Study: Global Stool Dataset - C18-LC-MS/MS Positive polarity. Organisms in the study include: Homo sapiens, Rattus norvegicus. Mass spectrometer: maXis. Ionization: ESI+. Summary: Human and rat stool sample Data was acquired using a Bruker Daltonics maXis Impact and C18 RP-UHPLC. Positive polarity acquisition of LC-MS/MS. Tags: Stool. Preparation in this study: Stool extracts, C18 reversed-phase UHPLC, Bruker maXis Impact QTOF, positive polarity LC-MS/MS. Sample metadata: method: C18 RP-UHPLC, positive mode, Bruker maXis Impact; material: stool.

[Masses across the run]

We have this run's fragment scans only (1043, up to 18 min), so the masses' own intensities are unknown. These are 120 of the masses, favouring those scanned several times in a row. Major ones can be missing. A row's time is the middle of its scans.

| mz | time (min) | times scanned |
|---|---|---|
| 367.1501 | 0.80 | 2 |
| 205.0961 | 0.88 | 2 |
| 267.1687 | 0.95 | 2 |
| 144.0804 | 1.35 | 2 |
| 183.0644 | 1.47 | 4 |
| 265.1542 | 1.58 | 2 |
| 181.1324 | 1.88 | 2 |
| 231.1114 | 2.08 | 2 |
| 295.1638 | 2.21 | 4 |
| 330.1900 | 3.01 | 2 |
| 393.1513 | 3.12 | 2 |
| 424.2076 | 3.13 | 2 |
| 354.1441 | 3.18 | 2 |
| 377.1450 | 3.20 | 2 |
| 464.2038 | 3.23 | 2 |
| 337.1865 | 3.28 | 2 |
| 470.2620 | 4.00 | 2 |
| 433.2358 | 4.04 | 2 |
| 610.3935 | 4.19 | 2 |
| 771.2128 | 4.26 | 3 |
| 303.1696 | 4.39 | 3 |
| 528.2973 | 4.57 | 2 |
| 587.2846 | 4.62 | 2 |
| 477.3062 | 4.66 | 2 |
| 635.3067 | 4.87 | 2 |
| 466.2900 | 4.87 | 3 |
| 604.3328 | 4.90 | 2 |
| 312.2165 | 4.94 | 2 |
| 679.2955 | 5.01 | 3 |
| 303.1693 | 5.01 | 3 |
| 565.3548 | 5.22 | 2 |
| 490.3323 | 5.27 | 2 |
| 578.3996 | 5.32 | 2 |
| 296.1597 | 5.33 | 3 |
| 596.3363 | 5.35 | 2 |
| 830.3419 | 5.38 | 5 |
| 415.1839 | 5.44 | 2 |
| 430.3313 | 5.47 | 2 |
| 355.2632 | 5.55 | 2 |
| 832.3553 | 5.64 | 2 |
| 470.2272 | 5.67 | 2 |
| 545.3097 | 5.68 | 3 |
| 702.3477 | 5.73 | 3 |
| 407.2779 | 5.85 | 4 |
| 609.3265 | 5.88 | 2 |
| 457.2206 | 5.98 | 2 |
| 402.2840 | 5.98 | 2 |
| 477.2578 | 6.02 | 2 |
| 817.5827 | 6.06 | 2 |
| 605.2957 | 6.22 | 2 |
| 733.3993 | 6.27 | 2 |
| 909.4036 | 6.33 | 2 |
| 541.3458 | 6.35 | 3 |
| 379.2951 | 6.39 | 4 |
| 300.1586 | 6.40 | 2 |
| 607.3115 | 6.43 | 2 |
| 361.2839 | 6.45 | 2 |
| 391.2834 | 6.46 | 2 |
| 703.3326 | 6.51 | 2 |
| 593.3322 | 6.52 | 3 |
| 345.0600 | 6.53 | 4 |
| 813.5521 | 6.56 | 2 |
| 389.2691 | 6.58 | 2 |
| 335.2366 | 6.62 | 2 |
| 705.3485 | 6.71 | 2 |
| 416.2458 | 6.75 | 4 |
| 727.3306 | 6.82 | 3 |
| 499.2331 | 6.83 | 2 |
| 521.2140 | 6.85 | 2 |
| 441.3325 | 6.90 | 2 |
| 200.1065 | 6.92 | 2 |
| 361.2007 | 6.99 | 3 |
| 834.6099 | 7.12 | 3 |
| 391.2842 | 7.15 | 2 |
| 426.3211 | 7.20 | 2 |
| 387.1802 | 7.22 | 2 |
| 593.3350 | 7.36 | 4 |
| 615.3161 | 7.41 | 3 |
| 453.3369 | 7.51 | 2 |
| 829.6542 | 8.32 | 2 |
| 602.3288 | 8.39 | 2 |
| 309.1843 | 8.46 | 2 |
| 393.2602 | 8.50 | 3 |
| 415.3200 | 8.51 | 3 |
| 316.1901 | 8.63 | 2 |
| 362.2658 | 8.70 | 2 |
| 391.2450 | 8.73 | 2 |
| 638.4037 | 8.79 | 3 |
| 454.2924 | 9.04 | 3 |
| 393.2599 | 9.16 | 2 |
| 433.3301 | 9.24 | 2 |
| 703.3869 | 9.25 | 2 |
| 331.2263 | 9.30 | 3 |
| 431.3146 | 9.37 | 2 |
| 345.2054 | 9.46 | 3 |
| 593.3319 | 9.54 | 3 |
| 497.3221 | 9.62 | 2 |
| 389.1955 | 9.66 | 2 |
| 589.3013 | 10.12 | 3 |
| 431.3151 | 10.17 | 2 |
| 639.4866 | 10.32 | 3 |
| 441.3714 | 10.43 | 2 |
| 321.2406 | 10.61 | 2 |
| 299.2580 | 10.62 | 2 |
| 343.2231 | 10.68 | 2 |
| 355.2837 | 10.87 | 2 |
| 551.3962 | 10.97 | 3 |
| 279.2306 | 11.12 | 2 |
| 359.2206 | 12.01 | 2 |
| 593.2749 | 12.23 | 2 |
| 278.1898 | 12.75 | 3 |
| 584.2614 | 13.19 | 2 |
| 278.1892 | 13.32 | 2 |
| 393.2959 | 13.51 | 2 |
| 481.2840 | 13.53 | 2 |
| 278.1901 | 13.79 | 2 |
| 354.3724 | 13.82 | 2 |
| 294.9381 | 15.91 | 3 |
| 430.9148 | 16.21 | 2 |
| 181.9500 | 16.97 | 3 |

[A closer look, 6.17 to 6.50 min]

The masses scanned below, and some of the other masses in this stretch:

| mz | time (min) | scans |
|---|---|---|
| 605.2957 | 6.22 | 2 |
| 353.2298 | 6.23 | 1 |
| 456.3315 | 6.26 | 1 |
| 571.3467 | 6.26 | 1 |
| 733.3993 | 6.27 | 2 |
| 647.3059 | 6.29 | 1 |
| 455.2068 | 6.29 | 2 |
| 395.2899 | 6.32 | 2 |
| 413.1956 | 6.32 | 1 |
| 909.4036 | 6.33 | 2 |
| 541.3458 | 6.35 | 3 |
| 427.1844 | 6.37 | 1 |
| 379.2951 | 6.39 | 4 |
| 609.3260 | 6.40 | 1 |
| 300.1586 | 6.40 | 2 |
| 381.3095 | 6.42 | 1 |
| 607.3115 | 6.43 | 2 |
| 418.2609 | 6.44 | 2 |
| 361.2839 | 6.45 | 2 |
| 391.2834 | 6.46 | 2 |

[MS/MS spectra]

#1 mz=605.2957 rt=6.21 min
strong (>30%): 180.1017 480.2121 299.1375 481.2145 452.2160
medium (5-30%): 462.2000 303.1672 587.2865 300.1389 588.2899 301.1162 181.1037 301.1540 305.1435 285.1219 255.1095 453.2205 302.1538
Ion C33H41N4O7+, likely [M+H]+ of C33H40N4O7; structure open. Estimated probability 0.96. Likely class: Tetrapyrroles and derivatives.
Assigned peaks:
  180.1017 = C10H14NO2+
  285.1219 = C16H17N2O3+
  299.1375 = C17H19N2O3+
  301.1162 = C16H17N2O4+
  301.1540 = C17H21N2O3+
  302.1538 = C21H20NO+
  303.1672 = C17H23N2O3+
  305.1435 = C11H21N4O6+
  452.2160 = C25H30N3O5+
  462.2000 = C26H28N3O5+
  587.2865 = C33H39N4O6+ (H2O lost)

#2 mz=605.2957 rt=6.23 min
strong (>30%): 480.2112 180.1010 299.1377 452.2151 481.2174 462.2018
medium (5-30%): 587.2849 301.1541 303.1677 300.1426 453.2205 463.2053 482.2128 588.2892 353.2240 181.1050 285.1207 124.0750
Ion C33H41N4O7+, likely [M+H]+ of C33H40N4O7; structure open. Estimated probability 0.93. Likely class: Tetrapyrroles and derivatives.
Assigned peaks:
  124.0750 = C7H10NO+
  180.1010 = C10H14NO2+
  285.1207 = C16H17N2O3+
  299.1377 = C17H19N2O3+
  301.1541 = C17H21N2O3+
  303.1677 = C17H23N2O3+
  353.2240 = C27H29+
  452.2151 = C25H30N3O5+
  480.2112 = C26H30N3O6+
  587.2849 = C33H39N4O6+ (H2O lost)

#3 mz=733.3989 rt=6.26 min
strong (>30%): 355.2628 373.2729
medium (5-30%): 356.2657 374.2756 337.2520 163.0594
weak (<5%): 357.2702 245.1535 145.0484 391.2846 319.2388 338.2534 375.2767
The ion is C36H61O15+. Estimated probability 0.99. Likely class: Steroids and steroid derivatives.
Assigned peaks:
  163.0594 = C6H11O5+
  337.2520 = C24H33O+
  355.2628 = C24H35O2+
  373.2729 = C24H37O3+

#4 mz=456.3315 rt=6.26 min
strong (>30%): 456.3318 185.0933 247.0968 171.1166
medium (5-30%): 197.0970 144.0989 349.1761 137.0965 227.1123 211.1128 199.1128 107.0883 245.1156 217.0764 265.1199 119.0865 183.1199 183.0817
Low-mass fragments fit 171.1166 C13H15+, 137.0965 C9H13O+. No confident formula. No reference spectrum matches.

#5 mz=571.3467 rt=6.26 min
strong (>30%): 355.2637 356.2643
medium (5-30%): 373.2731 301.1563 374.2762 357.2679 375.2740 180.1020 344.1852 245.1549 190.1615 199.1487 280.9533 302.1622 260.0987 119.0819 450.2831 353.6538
Ion C30H51O10+, likely [M+H]+ of C30H50O10; structure open. Much of the strong signal is not assigned to this ion.

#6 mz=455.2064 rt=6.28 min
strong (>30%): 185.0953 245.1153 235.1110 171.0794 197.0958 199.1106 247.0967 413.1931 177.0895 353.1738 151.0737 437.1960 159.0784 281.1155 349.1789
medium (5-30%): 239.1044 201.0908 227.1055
The ion is C26H31O7+. Estimated probability 0.98.
Assigned peaks:
  151.0737 = C9H11O2+
  171.0794 = C12H11O+
  177.0895 = C11H13O2+
  185.0953 = C13H13O+
  197.0958 = C14H13O+
  199.1106 = C14H15O+
  201.0908 = C13H13O2+
  227.1055 = C15H15O2+
  235.1110 = C17H15O+
  239.1044 = C16H15O2+
  245.1153 = C15H17O3+
  247.0967 = C14H15O4+
  281.1155 = C18H17O3+
  349.1789 = C23H25O3+
  353.1738 = C22H25O4+
  413.1931 = C24H29O6+ (C2H2O lost)
  437.1960 = C26H29O6+ (H2O lost)

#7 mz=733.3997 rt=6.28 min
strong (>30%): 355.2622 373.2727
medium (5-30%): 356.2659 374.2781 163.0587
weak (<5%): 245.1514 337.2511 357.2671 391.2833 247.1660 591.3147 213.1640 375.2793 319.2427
The ion is C36H61O15+. Estimated probability 0.99. Likely class: Steroids and steroid derivatives.
Assigned peaks:
  163.0587 = C6H11O5+
  245.1514 = C16H21O2+
  337.2511 = C24H33O+
  355.2622 = C24H35O2+
  373.2727 = C24H37O3+

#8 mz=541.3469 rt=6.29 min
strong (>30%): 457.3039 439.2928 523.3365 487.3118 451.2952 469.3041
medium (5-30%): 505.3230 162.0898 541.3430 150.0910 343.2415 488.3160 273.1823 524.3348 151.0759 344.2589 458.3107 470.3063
Ion C28H49N2O8+, likely [M+H]+ of C28H48N2O8; structure open. Estimated probability 0.72.
Assigned peaks:
  150.0910 = C9H12NO+
  162.0898 = C10H12NO+
  273.1823 = C18H25O2+
  344.2589 = C22H34NO2+
  439.2928 = C27H39N2O3+
  451.2952 = C28H39N2O3+
  457.3039 = C27H41N2O4+
  458.3107 = C24H44NO7+ (C4H5NO lost)
  469.3041 = C28H41N2O4+
  505.3230 = C28H45N2O6+ (2 H2O lost)
  523.3365 = C28H47N2O7+ (H2O lost)
  541.3430 = C28H49N2O8+ precursor

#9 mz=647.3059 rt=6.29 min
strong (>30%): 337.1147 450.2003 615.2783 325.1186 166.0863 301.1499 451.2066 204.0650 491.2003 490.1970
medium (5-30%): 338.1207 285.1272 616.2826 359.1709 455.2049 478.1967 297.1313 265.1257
Best ion formula, uncertain: C35H43N4O8+. Estimated probability 0.80. Likely class: Tetrapyrroles and derivatives.
Assigned peaks:
  166.0863 = C9H12NO2+
  204.0650 = C11H10NO3+
  301.1499 = C12H21N4O5+
  450.2003 = C25H28N3O5+
  478.1967 = C26H28N3O6+
  491.2003 = C27H29N3O6+•
  615.2783 = C34H39N4O7+ (CH4O lost)

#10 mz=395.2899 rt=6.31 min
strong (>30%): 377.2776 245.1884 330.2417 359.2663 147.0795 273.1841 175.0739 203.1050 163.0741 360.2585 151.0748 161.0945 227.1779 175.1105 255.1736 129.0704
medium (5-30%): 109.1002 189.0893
Best ion formula, uncertain: C22H39N2O4+. This spectrum alone may not be enough to confirm it. Estimated probability 0.54.
Assigned peaks:
  109.1002 = C8H13+
  129.0704 = C10H9+
  147.0795 = C10H11O+
  151.0748 = C9H11O2+
  161.0945 = C11H13O+
  163.0741 = C10H11O2+
  175.0739 = C11H11O2+
  175.1105 = C12H15O+
  189.0893 = C12H13O2+
  203.1050 = C13H15O2+
  245.1884 = C17H25O+
  330.2417 = C21H32NO2+
  359.2663 = C22H35N2O2+ (2 H2O lost)
  377.2776 = C22H37N2O3+ (H2O lost)

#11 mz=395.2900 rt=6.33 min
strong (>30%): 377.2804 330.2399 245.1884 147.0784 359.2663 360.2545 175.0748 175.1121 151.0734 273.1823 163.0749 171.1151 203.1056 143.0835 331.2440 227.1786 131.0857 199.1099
Best ion formula, uncertain: C22H39N2O4+. This spectrum alone may not be enough to confirm it. Estimated probability 0.64.
Assigned peaks:
  131.0857 = C10H11+
  163.0749 = C10H11O2+
  171.1151 = C13H15+
  175.0748 = C11H11O2+
  175.1121 = C12H15O+
  199.1099 = C14H15O+
  203.1056 = C13H15O2+
  245.1884 = C17H25O+
  330.2399 = C21H32NO2+
  359.2663 = C22H35N2O2+ (2 H2O lost)
  377.2804 = C22H37N2O3+ (H2O lost)

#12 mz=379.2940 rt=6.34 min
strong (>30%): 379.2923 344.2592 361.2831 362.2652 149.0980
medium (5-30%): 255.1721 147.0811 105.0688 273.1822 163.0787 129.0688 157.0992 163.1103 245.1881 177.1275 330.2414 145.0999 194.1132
Best ion formula, uncertain: C22H39N2O3+. Estimated probability 0.72.
Assigned peaks:
  105.0688 = C8H9+
  129.0688 = C10H9+
  145.0999 = C11H13+
  163.1103 = C11H15O+
  177.1275 = C12H17O+
  245.1881 = C17H25O+
  330.2414 = C21H32NO2+
  344.2592 = C22H34NO2+ (H2O + NH3 lost)
  361.2831 = C22H37N2O2+ (H2O lost)
  362.2652 = C22H36NO3+ (NH3 lost)
  379.2923 = C22H39N2O3+ precursor

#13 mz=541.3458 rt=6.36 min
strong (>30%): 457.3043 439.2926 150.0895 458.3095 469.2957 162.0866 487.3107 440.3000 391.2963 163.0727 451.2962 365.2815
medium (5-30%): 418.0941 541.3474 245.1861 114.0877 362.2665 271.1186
Best ion formula, uncertain: C28H49N2O8+. A better scan would help confirm this. Estimated probability 0.68.
Assigned peaks:
  150.0895 = C9H12NO+
  245.1861 = C12H25N2O3+
  271.1186 = C16H17NO3+•
  362.2665 = C22H36NO3+
  365.2815 = C26H37O+
  391.2963 = C23H39N2O3+
  439.2926 = C27H39N2O3+
  440.3000 = C24H42NO6+
  457.3043 = C27H41N2O4+
  458.3095 = C24H44NO7+ (C4H5NO lost)
  487.3107 = C25H45NO8+•
  541.3474 = C28H49N2O8+ precursor

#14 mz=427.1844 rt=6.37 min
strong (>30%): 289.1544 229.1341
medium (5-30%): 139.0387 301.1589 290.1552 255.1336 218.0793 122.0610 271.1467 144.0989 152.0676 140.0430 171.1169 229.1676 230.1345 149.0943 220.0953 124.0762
Low-mass fragments fit 171.1169 C13H15+, 124.0762 C7H10NO+. No confident formula. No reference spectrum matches.

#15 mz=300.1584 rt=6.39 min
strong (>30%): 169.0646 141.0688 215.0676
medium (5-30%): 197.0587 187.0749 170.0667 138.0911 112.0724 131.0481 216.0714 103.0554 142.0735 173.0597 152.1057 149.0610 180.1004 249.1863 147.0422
Tentatively O=C(C=CC=CC=Cc1ccc(O)c(O)c1)N1CCCCC1 (C18H21NO3, [M+H]+). Estimated probability 0.67.
Chance of each structure for C18H21NO3 [M+H]+:
  O=C(C=CC=CC=Cc1ccc(O)c(O)c1)N1CCCCC1: 67%
  something else: 33%
Assigned peaks:
  131.0481 = C9H7O+
  138.0911 = C8H12NO+
  141.0688 = C11H9+
  147.0422 = C9H7O2+
  152.1057 = C9H14NO+
  169.0646 = C12H9O+
  173.0597 = C11H9O2+
  180.1004 = C10H14NO2+
  187.0749 = C12H11O2+
  197.0587 = C13H9O2+

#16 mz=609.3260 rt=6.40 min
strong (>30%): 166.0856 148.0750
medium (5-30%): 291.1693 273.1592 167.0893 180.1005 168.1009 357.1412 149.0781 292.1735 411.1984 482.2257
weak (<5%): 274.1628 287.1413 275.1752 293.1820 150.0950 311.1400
Ion C33H45N4O7+, likely [M+H]+ of C33H44N4O7; structure open. Estimated probability 0.75. Likely class: Tetrapyrroles and derivatives.
Chance of each structure for C33H44N4O7 [M+H]+:
  CCC1=C(C)C(Cc2[nH]c(Cc3[nH]c(CC4NC(=O)C(C)=C4CCO)c(C)c3CCC(=O)O)c(CCC(=O)O)c2C)NC1=O: 6%
  CCC1C(=O)NC(Cc2[nH]c(Cc3[nH]c(C=C4NC(=O)C(C)C4CC)c(C)c3CCC(=O)O)c(CCC(=O)O)c2C)C1=CO: 5%
  CCC1=C(C)C(O)(Cc2[nH]c(Cc3[nH]c(C=C4NC(=O)C(C)C4CC)c(C)c3CCC(=O)O)c(CCC(=O)O)c2C)NC1=O: 4%
  something else: 85%
Assigned peaks:
  148.0750 = C9H10NO+
  166.0856 = C9H12NO2+
  168.1009 = C9H14NO2+
  180.1005 = C10H14NO2+
  273.1592 = C16H21N2O2+
  287.1413 = C21H19O+
  291.1693 = C16H23N2O3+
  482.2257 = C26H32N3O6+

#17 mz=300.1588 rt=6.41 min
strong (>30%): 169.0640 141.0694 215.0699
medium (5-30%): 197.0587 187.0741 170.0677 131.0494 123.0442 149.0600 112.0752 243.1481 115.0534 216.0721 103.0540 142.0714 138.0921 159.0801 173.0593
Tentatively O=C(C=CC=CC=Cc1ccc(O)c(O)c1)N1CCCCC1 (C18H21NO3, [M+H]+). Estimated probability 0.68.
Chance of each structure for C18H21NO3 [M+H]+:
  O=C(C=CC=CC=Cc1ccc(O)c(O)c1)N1CCCCC1: 68%
  something else: 32%
Assigned peaks:
  103.0540 = C8H7+
  112.0752 = C6H10NO+
  115.0534 = C9H7+
  123.0442 = C7H7O2+
  131.0494 = C9H7O+
  141.0694 = C11H9+
  149.0600 = C9H9O2+
  159.0801 = C11H11O+
  169.0640 = C12H9O+
  173.0593 = C11H9O2+
  187.0741 = C12H11O2+
  197.0587 = C13H9O2+
  215.0699 = C13H11O3+ (C5H11N lost)

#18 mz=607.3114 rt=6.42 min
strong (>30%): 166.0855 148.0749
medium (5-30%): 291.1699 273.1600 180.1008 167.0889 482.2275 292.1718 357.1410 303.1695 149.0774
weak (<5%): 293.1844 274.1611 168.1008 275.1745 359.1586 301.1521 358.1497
Ion C33H43N4O7+, likely [M+H]+ of C33H42N4O7; structure open. Estimated probability 0.71. Likely class: Tetrapyrroles and derivatives.
Assigned peaks:
  148.0749 = C9H10NO+
  166.0855 = C9H12NO2+
  180.1008 = C10H14NO2+
  273.1600 = C16H21N2O2+
  291.1699 = C16H23N2O3+
  293.1844 = C16H25N2O3+
  303.1695 = C17H23N2O3+

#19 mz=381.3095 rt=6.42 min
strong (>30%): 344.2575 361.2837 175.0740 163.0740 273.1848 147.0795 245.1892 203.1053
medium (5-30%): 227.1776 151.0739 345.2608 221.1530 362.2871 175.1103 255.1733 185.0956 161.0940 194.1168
Formula candidates: C22H41N2O3+, score 0.10. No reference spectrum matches.

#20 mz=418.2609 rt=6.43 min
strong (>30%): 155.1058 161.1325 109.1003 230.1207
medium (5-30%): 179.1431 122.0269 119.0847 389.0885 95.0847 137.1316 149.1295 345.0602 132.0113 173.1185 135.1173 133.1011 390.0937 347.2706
Ion C21H40NO5S+, likely [M+H]+ of C21H39NO5S; structure open. Estimated probability 0.74.
Assigned peaks:
  95.0847 = C7H11+
  109.1003 = C8H13+
  119.0847 = C9H11+
  122.0269 = C3H8NO2S+
  132.0113 = C4H6NO2S+
  133.1011 = C10H13+
  135.1173 = C10H15+
  137.1316 = C10H17+
  155.1058 = C9H15O2+
  161.1325 = C12H17+
  173.1185 = C12H15N+•
  179.1431 = C12H19O+
  230.1207 = C11H20NO2S+

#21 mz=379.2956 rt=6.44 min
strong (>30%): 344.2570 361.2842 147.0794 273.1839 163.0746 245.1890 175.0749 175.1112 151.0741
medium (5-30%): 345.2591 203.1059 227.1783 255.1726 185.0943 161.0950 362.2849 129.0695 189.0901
Ion C22H39N2O3+, likely [M+H]+ of C22H38N2O3; structure open. Estimated probability 0.77.
Assigned peaks:
  129.0695 = C10H9+
  147.0794 = C10H11O+
  151.0741 = C9H11O2+
  161.0950 = C11H13O+
  163.0746 = C10H11O2+
  175.0749 = C11H11O2+
  175.1112 = C12H15O+
  185.0943 = C13H13O+
  189.0901 = C12H13O2+
  203.1059 = C13H15O2+
  245.1890 = C17H25O+
  344.2570 = C22H34NO2+ (H2O + NH3 lost)
  361.2842 = C22H37N2O2+ (H2O lost)

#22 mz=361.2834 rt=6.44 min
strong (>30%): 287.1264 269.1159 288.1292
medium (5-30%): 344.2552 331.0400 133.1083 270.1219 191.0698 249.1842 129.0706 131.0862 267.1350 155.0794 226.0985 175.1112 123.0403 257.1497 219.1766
Best ion formula, uncertain: C22H37N2O2+. Another ion of the same compound would help confirm this. Much of the strong signal is not assigned to this ion.

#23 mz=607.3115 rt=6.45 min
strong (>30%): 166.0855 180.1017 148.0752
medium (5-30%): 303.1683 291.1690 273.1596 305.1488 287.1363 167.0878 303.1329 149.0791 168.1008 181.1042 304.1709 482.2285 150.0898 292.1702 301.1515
Best ion formula, uncertain: C33H43N4O7+. Estimated probability 0.88. Likely class: Tetrapyrroles and derivatives.
Assigned peaks:
  148.0752 = C9H10NO+
  150.0898 = C9H12NO+
  166.0855 = C9H12NO2+
  168.1008 = C9H14NO2+
  180.1017 = C10H14NO2+
  273.1596 = C16H21N2O2+
  287.1363 = C16H19N2O3+
  291.1690 = C16H23N2O3+
  303.1329 = C16H19N2O4+
  303.1683 = C17H23N2O3+
  305.1488 = C16H21N2O4+

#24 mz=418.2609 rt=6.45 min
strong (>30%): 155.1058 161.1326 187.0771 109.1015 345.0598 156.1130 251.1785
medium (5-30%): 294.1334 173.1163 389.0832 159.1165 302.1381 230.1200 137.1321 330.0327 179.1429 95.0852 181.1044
Ion C21H40NO5S+, likely [M+H]+ of C21H39NO5S; structure open. A better scan would help confirm this. Estimated probability 0.73.
Assigned peaks:
  95.0852 = C7H11+
  109.1015 = C8H13+
  137.1321 = C10H17+
  155.1058 = C9H15O2+
  159.1165 = C12H15+
  161.1326 = C12H17+
  173.1163 = C9H17O3+
  179.1429 = C12H19O+
  181.1044 = C11H17S+
  187.0771 = C9H15O2S+
  230.1200 = C11H20NO2S+
  251.1785 = C19H23+

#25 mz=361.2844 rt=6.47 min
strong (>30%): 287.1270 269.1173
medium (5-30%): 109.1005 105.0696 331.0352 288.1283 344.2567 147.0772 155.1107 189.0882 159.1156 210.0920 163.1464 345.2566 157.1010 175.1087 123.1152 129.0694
Best ion formula, uncertain: C22H37N2O2+. Another ion of the same compound would help confirm this. Much of the strong signal is not assigned to this ion.

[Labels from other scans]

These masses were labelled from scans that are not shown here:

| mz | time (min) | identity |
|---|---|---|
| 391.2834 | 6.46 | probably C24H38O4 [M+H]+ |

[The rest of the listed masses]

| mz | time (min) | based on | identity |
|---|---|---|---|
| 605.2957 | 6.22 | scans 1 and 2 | probably C33H40N4O7 [M+H]+ |
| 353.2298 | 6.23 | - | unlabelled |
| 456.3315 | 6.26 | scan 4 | unlabelled |
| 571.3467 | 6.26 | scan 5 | probably C30H50O10 [M+H]+ (the spectrum may be mixed) |
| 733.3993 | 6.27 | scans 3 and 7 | C36H61O15+ |
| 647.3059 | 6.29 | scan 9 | tentatively C35H43N4O8+ |
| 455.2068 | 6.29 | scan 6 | C26H31O7+ |
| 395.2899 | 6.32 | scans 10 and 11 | tentatively C22H39N2O4+ |
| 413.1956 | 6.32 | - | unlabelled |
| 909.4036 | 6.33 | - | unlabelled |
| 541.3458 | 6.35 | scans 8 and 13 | probably C28H48N2O8 [M+H]+ |
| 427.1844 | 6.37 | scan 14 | unlabelled |
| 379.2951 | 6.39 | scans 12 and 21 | probably C22H38N2O3 [M+H]+ |
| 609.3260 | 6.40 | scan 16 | probably C33H44N4O7 [M+H]+ |
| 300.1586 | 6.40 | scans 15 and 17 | tentatively O=C(C=CC=CC=Cc1ccc(O)c(O)c1)N1CCCCC1, C18H21NO3 [M+H]+ |
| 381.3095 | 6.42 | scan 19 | unlabelled |
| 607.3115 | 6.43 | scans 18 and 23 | probably C33H42N4O7 [M+H]+ |
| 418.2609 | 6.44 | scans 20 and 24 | probably C21H39NO5S [M+H]+ |
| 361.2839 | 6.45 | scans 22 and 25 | tentatively C22H37N2O2+ (the spectrum may be mixed) |